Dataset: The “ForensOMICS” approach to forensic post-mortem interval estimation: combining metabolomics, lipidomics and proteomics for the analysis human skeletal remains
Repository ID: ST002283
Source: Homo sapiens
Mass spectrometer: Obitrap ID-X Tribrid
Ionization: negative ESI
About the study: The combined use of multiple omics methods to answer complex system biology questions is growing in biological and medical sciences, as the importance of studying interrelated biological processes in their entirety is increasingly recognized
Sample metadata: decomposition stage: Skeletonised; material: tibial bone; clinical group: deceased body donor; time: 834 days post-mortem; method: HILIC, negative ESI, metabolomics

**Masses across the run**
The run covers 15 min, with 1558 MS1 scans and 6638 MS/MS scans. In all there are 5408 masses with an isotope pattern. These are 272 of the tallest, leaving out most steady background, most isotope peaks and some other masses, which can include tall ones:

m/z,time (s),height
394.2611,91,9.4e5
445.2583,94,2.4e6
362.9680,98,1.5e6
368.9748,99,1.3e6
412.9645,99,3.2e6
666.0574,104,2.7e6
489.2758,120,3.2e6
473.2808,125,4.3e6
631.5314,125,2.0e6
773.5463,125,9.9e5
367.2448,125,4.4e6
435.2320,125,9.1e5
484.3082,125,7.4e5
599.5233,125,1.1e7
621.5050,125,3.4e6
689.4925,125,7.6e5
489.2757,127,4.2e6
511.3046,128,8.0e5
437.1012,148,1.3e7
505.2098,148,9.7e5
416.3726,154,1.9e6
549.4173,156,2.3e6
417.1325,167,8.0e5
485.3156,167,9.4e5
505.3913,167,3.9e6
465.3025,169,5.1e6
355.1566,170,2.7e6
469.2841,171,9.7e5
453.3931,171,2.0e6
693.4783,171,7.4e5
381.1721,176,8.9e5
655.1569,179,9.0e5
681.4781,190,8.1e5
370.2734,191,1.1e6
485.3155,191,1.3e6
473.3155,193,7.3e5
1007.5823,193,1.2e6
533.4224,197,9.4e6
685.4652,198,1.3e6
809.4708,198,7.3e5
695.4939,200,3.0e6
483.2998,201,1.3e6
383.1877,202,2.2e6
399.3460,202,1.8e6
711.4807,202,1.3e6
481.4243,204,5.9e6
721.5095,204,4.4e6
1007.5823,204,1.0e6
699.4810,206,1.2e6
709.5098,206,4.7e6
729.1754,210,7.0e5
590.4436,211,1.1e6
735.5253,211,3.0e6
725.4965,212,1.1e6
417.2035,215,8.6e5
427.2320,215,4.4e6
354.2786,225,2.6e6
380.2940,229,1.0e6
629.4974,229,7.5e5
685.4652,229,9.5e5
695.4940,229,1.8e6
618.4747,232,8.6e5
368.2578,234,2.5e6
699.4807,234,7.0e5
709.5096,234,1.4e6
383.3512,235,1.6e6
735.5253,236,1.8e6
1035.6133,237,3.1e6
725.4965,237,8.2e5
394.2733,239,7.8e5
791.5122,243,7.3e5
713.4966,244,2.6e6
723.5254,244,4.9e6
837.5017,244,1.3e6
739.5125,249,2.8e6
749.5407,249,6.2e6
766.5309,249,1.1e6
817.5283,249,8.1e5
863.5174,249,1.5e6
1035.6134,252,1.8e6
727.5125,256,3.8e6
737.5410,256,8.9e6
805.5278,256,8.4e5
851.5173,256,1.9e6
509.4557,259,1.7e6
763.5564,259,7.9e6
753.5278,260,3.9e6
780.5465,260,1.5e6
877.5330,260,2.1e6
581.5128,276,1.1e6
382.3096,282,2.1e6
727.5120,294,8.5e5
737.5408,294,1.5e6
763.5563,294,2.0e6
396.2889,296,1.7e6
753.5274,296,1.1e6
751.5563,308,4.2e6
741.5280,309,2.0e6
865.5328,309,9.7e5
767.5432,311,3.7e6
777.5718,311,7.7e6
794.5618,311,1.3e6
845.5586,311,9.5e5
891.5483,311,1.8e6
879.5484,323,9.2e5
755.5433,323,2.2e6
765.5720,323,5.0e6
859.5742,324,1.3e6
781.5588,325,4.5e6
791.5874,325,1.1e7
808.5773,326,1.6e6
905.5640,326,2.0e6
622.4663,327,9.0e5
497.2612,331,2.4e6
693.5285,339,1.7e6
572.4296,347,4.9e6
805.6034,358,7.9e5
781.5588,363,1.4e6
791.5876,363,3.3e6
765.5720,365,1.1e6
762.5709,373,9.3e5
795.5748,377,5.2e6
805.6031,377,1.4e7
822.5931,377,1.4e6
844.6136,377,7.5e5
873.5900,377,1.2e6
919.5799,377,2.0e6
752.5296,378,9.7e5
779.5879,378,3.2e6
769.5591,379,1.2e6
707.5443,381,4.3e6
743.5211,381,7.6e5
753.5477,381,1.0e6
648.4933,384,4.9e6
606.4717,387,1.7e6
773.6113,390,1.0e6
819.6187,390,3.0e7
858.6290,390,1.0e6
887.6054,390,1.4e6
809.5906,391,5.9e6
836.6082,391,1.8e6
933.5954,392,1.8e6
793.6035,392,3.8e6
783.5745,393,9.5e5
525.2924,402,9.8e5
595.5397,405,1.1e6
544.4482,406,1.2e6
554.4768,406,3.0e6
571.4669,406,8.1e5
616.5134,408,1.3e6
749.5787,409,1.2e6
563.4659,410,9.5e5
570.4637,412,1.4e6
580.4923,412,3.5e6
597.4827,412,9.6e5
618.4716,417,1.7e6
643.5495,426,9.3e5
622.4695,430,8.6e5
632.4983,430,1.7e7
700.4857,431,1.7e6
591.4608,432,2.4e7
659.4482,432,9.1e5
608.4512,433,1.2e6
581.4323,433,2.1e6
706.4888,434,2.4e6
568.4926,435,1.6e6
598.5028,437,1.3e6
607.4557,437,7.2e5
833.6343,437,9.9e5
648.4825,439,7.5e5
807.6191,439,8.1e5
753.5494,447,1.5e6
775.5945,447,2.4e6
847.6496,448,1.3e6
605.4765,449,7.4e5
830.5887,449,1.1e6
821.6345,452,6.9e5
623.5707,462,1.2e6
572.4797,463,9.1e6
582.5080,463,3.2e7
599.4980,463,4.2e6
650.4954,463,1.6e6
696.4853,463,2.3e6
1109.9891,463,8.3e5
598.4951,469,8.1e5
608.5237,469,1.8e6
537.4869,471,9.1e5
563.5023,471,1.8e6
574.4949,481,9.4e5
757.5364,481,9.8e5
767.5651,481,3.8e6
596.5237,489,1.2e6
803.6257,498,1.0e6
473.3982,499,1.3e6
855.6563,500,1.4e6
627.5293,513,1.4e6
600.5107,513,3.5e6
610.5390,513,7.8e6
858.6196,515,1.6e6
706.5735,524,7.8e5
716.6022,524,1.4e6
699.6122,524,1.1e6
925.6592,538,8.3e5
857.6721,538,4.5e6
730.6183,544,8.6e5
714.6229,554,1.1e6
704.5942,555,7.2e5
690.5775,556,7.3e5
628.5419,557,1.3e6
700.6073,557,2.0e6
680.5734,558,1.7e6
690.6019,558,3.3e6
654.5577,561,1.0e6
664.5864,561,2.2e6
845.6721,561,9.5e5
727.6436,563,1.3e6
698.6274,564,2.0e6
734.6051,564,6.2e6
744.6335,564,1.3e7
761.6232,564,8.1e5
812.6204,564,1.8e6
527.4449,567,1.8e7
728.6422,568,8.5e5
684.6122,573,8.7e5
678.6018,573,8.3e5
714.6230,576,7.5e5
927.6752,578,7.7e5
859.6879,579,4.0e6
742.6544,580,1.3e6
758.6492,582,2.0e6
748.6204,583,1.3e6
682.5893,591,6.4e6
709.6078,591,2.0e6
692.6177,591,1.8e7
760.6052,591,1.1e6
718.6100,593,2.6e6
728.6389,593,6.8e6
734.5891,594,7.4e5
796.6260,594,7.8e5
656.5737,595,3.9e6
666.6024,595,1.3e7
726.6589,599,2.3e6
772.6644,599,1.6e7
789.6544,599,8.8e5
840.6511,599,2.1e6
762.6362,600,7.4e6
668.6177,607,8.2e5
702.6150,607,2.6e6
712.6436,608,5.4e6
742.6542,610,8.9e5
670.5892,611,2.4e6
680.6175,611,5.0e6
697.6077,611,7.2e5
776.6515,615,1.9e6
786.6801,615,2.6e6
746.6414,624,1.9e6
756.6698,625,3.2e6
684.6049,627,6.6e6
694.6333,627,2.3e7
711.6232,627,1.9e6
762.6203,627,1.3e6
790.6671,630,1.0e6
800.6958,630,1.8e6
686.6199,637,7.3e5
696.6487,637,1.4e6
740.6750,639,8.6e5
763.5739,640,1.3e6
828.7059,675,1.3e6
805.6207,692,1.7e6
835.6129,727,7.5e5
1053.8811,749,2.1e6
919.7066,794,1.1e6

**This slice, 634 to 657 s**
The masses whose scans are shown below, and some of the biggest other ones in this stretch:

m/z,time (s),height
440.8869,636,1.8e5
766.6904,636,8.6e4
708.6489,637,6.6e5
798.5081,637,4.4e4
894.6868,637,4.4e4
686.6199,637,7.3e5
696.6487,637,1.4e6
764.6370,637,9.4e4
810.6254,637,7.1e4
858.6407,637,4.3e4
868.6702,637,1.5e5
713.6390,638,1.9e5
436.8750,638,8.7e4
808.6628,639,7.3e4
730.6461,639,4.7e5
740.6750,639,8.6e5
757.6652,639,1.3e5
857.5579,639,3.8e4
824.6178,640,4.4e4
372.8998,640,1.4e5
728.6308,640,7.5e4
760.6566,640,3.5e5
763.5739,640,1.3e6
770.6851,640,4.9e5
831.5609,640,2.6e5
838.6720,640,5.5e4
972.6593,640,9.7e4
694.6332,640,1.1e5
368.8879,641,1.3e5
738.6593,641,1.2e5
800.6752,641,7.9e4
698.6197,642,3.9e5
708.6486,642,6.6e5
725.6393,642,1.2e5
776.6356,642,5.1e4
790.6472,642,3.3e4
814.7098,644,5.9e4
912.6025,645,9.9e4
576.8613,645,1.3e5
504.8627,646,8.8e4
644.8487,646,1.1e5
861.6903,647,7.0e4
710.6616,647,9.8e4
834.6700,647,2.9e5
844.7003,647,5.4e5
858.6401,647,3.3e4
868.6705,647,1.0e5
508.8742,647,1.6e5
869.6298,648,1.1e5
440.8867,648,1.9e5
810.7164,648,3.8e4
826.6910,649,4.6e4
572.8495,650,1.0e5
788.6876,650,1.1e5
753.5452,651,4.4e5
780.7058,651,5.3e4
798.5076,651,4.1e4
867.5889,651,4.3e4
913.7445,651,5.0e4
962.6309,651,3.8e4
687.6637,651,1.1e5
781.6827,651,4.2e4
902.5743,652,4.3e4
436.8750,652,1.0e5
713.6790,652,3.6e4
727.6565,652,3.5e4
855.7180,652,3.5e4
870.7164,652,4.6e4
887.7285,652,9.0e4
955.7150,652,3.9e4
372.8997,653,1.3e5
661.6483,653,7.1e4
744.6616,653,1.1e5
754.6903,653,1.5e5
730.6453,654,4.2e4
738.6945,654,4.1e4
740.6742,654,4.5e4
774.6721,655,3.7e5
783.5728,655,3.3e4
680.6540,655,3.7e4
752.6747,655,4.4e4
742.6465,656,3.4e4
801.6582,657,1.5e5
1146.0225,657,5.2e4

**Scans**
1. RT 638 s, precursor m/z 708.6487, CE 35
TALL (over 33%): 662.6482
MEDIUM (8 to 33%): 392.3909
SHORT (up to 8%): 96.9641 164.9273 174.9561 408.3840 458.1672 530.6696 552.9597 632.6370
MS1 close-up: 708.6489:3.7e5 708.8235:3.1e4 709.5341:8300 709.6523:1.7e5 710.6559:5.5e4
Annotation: Best ion formula, uncertain: C44H86NO5-. (p = 0.65).
Assigned peaks:
m/z 662.6482 C43H84NO3-
m/z 632.6370 C42H82NO2-
m/z 408.3840 C26H50NO2-
m/z 392.3909 C26H50NO-

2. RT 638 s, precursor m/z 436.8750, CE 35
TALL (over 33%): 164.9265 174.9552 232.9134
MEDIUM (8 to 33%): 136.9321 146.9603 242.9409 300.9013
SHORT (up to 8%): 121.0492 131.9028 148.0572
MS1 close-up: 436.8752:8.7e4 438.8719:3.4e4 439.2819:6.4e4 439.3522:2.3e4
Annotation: Reads as inorganic or metal-containing ion. (p = 0.80)

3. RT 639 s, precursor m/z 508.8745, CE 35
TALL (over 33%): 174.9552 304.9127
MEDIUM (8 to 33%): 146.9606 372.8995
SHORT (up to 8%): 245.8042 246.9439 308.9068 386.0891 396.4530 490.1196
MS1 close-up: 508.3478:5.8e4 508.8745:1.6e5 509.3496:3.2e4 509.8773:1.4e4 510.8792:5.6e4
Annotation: Reads as inorganic or metal-containing ion. (p = 0.80)

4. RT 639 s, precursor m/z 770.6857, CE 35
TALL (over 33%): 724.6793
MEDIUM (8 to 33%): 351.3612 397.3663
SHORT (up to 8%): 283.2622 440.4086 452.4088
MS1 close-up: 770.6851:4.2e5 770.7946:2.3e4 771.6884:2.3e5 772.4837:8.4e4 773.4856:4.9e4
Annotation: Ion formula C46H92NO7-; adduct and structure open. (p = 1.00). Likely class: Sphingolipids.
Assigned peaks:
m/z 724.6793 C45H90NO5-
m/z 440.4086 C27H54NO3-
m/z 397.3663 C25H49O3-
m/z 351.3612 C24H47O-

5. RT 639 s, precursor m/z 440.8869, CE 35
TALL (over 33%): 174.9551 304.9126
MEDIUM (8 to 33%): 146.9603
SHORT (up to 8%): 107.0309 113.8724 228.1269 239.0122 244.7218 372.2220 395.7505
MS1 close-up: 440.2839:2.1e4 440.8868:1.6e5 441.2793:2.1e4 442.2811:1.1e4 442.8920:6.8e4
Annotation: Reads as inorganic or metal-containing ion. A better scan would help confirm this. (p = 0.78)

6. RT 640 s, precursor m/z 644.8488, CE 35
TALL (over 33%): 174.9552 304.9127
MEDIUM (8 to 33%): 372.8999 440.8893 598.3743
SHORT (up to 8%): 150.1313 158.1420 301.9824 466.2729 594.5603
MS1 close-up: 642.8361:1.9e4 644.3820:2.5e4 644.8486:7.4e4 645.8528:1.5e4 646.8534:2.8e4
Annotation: Reads as inorganic or metal-containing ion. (p = 0.80)

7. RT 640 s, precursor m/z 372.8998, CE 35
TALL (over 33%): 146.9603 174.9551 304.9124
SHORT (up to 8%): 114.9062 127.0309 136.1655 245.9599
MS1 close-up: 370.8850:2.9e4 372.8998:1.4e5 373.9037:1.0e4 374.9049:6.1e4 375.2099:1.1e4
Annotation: Reads as inorganic or metal-containing ion. (p = 0.80)

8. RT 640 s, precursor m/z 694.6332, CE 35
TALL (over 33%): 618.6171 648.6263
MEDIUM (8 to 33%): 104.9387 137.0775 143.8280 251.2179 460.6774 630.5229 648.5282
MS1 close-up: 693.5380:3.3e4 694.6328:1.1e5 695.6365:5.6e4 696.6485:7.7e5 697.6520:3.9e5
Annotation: Ion formula C43H84NO5-; adduct and structure open. A better scan would help confirm this. (p = 0.97).
Assigned peaks:
m/z 648.6263 C42H82NO3-
m/z 618.6171 C41H80NO2-

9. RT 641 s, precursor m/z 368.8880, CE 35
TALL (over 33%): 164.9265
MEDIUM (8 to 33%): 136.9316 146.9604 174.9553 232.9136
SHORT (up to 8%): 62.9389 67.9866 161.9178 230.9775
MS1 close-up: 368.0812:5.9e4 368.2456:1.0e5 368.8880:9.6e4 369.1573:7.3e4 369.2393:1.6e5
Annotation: Reads as inorganic or metal-containing ion. (p = 0.80) The spectrum may be mixed.

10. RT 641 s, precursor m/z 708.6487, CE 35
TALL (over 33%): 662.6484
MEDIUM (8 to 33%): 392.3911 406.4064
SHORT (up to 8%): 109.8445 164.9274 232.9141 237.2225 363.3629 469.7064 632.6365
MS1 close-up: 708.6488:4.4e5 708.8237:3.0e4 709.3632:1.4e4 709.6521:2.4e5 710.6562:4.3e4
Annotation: Ion formula C44H86NO5-; adduct and structure open. (p = 1.00). Likely class: Sphingolipids.
Assigned peaks:
m/z 662.6484 C43H84NO3-
m/z 632.6365 C42H82NO2-
m/z 406.4064 C27H52NO-
m/z 392.3911 C26H50NO-
m/z 363.3629 C25H47O-
m/z 237.2225 C16H29O-

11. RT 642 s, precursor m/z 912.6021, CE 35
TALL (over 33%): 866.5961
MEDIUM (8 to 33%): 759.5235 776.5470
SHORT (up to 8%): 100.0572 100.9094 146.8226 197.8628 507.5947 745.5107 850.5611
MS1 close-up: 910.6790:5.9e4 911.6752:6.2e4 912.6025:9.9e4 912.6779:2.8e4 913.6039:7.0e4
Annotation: Best ion formula, uncertain: C49H87NO12P-. This ion alone may not settle the call.

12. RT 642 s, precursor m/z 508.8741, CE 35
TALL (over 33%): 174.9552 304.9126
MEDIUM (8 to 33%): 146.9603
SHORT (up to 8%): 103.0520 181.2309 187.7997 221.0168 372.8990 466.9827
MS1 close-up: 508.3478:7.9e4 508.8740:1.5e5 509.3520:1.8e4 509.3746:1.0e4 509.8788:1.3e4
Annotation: Reads as inorganic or metal-containing ion. (p = 0.80)

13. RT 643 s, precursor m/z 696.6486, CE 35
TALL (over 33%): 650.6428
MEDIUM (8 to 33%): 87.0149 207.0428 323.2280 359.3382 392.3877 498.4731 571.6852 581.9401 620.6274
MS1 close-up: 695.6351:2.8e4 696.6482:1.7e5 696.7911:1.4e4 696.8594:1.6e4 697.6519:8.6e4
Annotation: Best ion formula, uncertain: C43H86NO5-. (p = 0.79). Likely class: Sphingolipids.
Assigned peaks:
m/z 650.6428 C42H84NO3-
m/z 620.6274 C41H82NO2-
m/z 392.3877 C26H50NO-

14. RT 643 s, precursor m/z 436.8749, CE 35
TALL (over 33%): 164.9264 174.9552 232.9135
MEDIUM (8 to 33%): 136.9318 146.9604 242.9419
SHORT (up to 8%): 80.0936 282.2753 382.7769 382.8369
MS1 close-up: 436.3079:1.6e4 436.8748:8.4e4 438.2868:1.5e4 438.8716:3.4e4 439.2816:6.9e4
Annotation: Reads as inorganic or metal-containing ion. (p = 0.80)

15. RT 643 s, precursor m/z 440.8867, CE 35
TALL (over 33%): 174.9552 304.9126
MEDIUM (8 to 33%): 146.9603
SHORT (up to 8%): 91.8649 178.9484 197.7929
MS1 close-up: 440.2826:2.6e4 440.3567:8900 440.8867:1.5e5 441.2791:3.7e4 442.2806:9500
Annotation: Reads as inorganic or metal-containing ion. A better scan would help confirm this. (p = 0.78)

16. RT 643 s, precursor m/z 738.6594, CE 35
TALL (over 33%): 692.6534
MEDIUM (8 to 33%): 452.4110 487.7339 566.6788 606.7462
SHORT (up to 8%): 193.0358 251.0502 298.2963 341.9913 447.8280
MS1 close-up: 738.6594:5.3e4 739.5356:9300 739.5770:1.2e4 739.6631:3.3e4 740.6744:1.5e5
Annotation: Best ion formula, uncertain: C45H88NO6-. (p = 0.74). Likely class: Sphingolipids.
Assigned peaks:
m/z 692.6534 C44H86NO4-
m/z 452.4110 C28H54NO3-

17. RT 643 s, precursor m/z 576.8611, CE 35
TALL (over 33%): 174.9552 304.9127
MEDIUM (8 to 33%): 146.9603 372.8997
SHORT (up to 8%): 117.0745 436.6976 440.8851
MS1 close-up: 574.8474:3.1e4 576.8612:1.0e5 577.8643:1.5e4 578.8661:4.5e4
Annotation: Reads as inorganic or metal-containing ion. (p = 0.80)

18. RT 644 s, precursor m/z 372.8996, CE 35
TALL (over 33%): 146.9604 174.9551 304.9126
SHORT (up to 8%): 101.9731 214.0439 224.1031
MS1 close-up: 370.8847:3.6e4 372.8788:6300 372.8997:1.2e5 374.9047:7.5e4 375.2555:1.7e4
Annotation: Reads as inorganic or metal-containing ion. (p = 0.80)

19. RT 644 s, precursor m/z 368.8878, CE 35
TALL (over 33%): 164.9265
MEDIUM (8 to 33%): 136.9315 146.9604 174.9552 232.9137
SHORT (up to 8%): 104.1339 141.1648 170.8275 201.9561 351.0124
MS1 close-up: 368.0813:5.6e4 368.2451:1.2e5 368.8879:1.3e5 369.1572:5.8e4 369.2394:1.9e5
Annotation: Reads as inorganic or metal-containing ion. (p = 0.80) The spectrum may be mixed.

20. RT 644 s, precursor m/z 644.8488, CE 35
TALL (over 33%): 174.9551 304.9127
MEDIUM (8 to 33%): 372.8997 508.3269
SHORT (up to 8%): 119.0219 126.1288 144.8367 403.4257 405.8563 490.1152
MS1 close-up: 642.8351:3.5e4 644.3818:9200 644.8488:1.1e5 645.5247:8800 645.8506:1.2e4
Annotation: Reads as inorganic or metal-containing ion. (p = 0.80)

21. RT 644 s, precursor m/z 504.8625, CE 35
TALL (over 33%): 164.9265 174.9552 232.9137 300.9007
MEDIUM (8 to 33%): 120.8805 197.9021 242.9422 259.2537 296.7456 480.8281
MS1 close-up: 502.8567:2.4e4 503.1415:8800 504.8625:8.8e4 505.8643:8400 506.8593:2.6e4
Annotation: Reads as inorganic or metal-containing ion. (p = 0.80)

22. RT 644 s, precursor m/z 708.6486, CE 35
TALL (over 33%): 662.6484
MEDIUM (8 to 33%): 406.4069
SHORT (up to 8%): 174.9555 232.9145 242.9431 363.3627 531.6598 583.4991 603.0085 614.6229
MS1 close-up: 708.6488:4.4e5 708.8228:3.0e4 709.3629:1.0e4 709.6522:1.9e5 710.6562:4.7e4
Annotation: Best ion formula, uncertain: C44H86NO5-. A better scan would help confirm this. (p = 0.73).
Assigned peaks:
m/z 662.6484 C43H84NO3-
m/z 614.6229 C42H80NO-
m/z 406.4069 C27H52NO-
m/z 363.3627 C25H47O-

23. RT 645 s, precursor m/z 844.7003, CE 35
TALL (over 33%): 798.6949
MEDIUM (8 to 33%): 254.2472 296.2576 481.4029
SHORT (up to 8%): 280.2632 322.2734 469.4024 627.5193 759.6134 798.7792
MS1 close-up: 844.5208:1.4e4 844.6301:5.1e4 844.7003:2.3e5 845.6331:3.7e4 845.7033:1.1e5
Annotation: Best ion formula, uncertain: C52H94NO7-. (p = 0.86).
Assigned peaks:
m/z 798.6949 C51H92NO5-
m/z 481.4029 C33H53O2-
m/z 469.4024 C32H53O2-
m/z 322.2734 C20H36NO2-
m/z 296.2576 C18H34NO2-
m/z 280.2632 C18H34NO-
m/z 254.2472 C16H32NO-

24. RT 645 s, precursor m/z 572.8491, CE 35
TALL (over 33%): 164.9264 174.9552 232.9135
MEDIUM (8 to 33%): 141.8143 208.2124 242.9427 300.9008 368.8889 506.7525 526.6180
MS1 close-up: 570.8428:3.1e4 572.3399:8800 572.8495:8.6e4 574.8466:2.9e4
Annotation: Reads as inorganic or metal-containing ion. (p = 0.80)

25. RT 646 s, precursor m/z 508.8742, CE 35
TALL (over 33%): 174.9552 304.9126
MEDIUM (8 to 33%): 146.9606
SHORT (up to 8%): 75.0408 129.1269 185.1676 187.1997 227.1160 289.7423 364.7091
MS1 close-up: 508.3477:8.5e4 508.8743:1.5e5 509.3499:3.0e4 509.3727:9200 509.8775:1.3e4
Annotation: Reads as inorganic or metal-containing ion. (p = 0.80)

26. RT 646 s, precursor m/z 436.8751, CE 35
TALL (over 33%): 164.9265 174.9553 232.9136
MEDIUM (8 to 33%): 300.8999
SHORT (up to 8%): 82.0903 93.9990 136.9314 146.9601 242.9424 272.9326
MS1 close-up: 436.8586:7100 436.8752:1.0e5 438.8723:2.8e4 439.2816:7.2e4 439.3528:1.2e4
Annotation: Reads as inorganic or metal-containing ion. (p = 0.80)

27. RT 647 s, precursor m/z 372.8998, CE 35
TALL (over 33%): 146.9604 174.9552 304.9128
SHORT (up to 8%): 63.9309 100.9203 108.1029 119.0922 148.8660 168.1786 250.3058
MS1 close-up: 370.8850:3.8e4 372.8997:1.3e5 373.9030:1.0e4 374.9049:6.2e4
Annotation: Reads as inorganic or metal-containing ion. (p = 0.80)

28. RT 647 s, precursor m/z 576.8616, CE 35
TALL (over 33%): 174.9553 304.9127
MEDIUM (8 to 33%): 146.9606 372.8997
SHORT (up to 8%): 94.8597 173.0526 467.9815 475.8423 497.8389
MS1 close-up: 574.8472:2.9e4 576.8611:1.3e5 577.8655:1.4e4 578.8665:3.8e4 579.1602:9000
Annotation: Reads as inorganic or metal-containing ion. (p = 0.80)

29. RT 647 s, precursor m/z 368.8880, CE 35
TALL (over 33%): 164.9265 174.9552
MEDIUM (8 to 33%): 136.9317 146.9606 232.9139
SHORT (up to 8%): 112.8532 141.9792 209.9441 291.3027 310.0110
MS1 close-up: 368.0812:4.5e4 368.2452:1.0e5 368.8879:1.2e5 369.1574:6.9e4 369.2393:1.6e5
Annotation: Reads as inorganic or metal-containing ion. (p = 0.80) The spectrum may be mixed.

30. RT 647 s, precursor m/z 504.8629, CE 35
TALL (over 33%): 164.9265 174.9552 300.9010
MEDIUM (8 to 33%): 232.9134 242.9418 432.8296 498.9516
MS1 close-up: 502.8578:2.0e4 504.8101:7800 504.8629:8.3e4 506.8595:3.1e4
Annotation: Reads as inorganic or metal-containing ion. (p = 0.80)

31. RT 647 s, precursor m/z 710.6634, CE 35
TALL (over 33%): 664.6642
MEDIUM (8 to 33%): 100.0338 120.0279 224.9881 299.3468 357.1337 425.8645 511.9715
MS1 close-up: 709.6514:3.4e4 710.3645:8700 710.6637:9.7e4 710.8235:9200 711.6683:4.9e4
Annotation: Probably Cer 43:0;O2, C43H87NO3, as [M+HCOO]-.

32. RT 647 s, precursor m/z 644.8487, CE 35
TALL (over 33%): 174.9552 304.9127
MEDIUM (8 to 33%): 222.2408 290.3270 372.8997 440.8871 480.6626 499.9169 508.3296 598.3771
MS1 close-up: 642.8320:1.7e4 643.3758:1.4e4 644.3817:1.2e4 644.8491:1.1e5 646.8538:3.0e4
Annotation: Reads as inorganic or metal-containing ion. (p = 0.80)

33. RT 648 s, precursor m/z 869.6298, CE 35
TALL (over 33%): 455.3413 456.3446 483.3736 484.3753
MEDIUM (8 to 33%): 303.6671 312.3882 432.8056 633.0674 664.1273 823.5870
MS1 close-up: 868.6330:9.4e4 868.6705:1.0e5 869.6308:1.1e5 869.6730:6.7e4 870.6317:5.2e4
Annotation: Mass differences fit C2H6O to 823.5870.

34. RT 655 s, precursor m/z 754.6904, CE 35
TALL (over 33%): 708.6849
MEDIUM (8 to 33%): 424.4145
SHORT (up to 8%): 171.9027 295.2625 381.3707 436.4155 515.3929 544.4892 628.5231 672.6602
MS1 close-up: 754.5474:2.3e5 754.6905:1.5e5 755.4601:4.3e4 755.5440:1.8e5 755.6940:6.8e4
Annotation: Ion formula C46H92NO6-; adduct and structure open. (p = 1.00).
Assigned peaks:
m/z 708.6849 C45H90NO4-
m/z 672.6602 C45H86NO2-
m/z 544.4892 C32H66NO5-
m/z 436.4155 C28H54NO2-
m/z 424.4145 C27H54NO2-
m/z 381.3707 C25H49O2-
m/z 295.2625 C19H35O2-

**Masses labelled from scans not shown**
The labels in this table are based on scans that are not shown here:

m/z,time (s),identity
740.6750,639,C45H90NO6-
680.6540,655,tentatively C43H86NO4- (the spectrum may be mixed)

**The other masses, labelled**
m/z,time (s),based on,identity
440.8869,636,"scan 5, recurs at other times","probably an inorganic or metal-containing ion (perhaps background, or a peak's tail)"
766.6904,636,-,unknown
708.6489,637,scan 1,tentatively C44H86NO5-
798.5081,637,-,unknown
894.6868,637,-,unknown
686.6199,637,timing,probably [M+Cl]- of the molecule that gives 696.6487 (tentatively C42H85NO3)
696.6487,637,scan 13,"tentatively C43H86NO5-, which with 686.6199, 713.6390 and 764.6370 fits [M+HCOO]- of C42H85NO3"
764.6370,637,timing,probably [M+HCOO+HCOONa]- of the molecule that gives 696.6487 (tentatively C42H85NO3)
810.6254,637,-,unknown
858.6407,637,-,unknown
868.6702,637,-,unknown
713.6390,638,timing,probably [M+NO3]- of the molecule that gives 696.6487 (tentatively C42H85NO3)
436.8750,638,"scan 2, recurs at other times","probably an inorganic or metal-containing ion (perhaps background, or a peak's tail)"
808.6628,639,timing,probably [M+HCOO+HCOONa]- of the molecule that gives 740.6750 (C44H89NO4)
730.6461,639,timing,probably [M+Cl]- of the molecule that gives 740.6750 (C44H89NO4)
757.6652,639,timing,probably [M+NO3]- of the molecule that gives 740.6750 (C44H89NO4)
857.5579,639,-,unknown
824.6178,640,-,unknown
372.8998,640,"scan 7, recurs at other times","probably an inorganic or metal-containing ion (perhaps background, or a peak's tail)"
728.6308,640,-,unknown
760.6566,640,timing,probably [M+Cl]- of the molecule that gives 770.6851 (C45H91NO5)
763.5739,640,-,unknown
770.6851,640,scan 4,"C46H92NO7-, which with 760.6566 and 838.6720 fits [M+HCOO]- of C45H91NO5"
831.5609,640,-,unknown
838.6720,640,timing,probably [M+HCOO+HCOONa]- of the molecule that gives 770.6851 (C45H91NO5)
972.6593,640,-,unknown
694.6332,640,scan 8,probably C43H84NO5-
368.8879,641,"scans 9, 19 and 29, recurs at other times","probably an inorganic or metal-containing ion (perhaps background, or a peak's tail)"
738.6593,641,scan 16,tentatively C45H88NO6-
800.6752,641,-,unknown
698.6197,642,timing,probably [M+Cl]- of the molecule that gives 708.6486 (C43H85NO3)
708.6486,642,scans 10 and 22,"C44H86NO5-, which with 698.6197, 725.6393 and 776.6356 fits [M+HCOO]- of C43H85NO3"
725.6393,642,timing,probably [M+NO3]- of the molecule that gives 708.6486 (C43H85NO3)
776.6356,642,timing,probably [M+HCOO+HCOONa]- of the molecule that gives 708.6486 (C43H85NO3)
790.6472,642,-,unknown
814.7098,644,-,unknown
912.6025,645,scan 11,tentatively C49H87NO12P-
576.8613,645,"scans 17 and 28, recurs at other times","probably an inorganic or metal-containing ion (perhaps background, or a peak's tail)"
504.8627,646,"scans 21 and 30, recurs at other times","probably an inorganic or metal-containing ion (perhaps background, or a peak's tail)"
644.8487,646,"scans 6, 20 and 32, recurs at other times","probably an inorganic or metal-containing ion (perhaps background, or a peak's tail)"
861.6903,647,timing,probably [M+NO3]- of the molecule that gives 844.7003 (tentatively C51H93NO5)
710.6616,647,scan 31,"likely Cer 43:0;O2, C43H87NO3 [M+HCOO]-"
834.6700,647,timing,probably [M+Cl]- of the molecule that gives 844.7003 (tentatively C51H93NO5)
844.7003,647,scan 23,"tentatively C52H94NO7-, which with 834.6700 and 861.6903 fits [M+HCOO]- of C51H93NO5"
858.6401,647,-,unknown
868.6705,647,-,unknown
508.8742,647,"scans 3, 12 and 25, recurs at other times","probably an inorganic or metal-containing ion (perhaps background, or a peak's tail)"
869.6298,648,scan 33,unknown
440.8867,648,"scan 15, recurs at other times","probably an inorganic or metal-containing ion (perhaps background, or a peak's tail)"
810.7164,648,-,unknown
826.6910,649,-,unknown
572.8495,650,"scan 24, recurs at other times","probably an inorganic or metal-containing ion (perhaps background, or a peak's tail)"
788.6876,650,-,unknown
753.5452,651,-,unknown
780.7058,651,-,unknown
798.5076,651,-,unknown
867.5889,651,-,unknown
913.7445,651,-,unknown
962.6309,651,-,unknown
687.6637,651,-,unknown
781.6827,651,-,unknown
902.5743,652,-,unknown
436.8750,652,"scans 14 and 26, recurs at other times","probably an inorganic or metal-containing ion (perhaps background, or a peak's tail)"
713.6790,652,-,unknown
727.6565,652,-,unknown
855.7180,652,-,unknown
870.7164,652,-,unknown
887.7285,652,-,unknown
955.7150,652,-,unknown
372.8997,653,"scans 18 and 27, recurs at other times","probably an inorganic or metal-containing ion (perhaps background, or a peak's tail)"
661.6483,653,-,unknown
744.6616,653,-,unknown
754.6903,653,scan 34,"C46H92NO6-, which with 740.6742 and 730.6453 fits [M+CH3COO]- of C44H89NO4"
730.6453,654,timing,probably [M+Cl]- of the molecule that gives 754.6903 (C44H89NO4)
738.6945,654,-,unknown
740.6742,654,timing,probably [M+HCOO]- of the molecule that gives 754.6903 (C44H89NO4)
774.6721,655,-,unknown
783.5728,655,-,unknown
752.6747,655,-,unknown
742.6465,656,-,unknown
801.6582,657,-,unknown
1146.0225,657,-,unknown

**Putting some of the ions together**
- At 637 s, 4 masses probably come from one molecule, C42H85NO3: 696.6487 [M+HCOO]-, 686.6199 [M+Cl]-, 713.6390 [M+NO3]- and 764.6370 [M+HCOO+HCOONa]-.
- At 639 s, 4 masses probably come from one molecule, C44H89NO4: 740.6750 [M+HCOO]-, 730.6461 [M+Cl]-, 757.6652 [M+NO3]- and 808.6628 [M+HCOO+HCOONa]-.
- At 640 s, 3 masses probably come from one molecule, C45H91NO5: 770.6851 [M+HCOO]-, 760.6566 [M+Cl]- and 838.6720 [M+HCOO+HCOONa]-.
- At 642 s, 4 masses probably come from one molecule, C43H85NO3: 708.6486 [M+HCOO]-, 698.6197 [M+Cl]-, 725.6393 [M+NO3]- and 776.6356 [M+HCOO+HCOONa]-.
- At 647 s, 3 masses probably come from one molecule, C51H93NO5: 844.7003 [M+HCOO]-, 834.6700 [M+Cl]- and 861.6903 [M+NO3]-.
- At 653 s, 3 masses probably come from one molecule, C44H89NO4: 754.6903 [M+CH3COO]-, 740.6742 [M+HCOO]- and 730.6453 [M+Cl]-.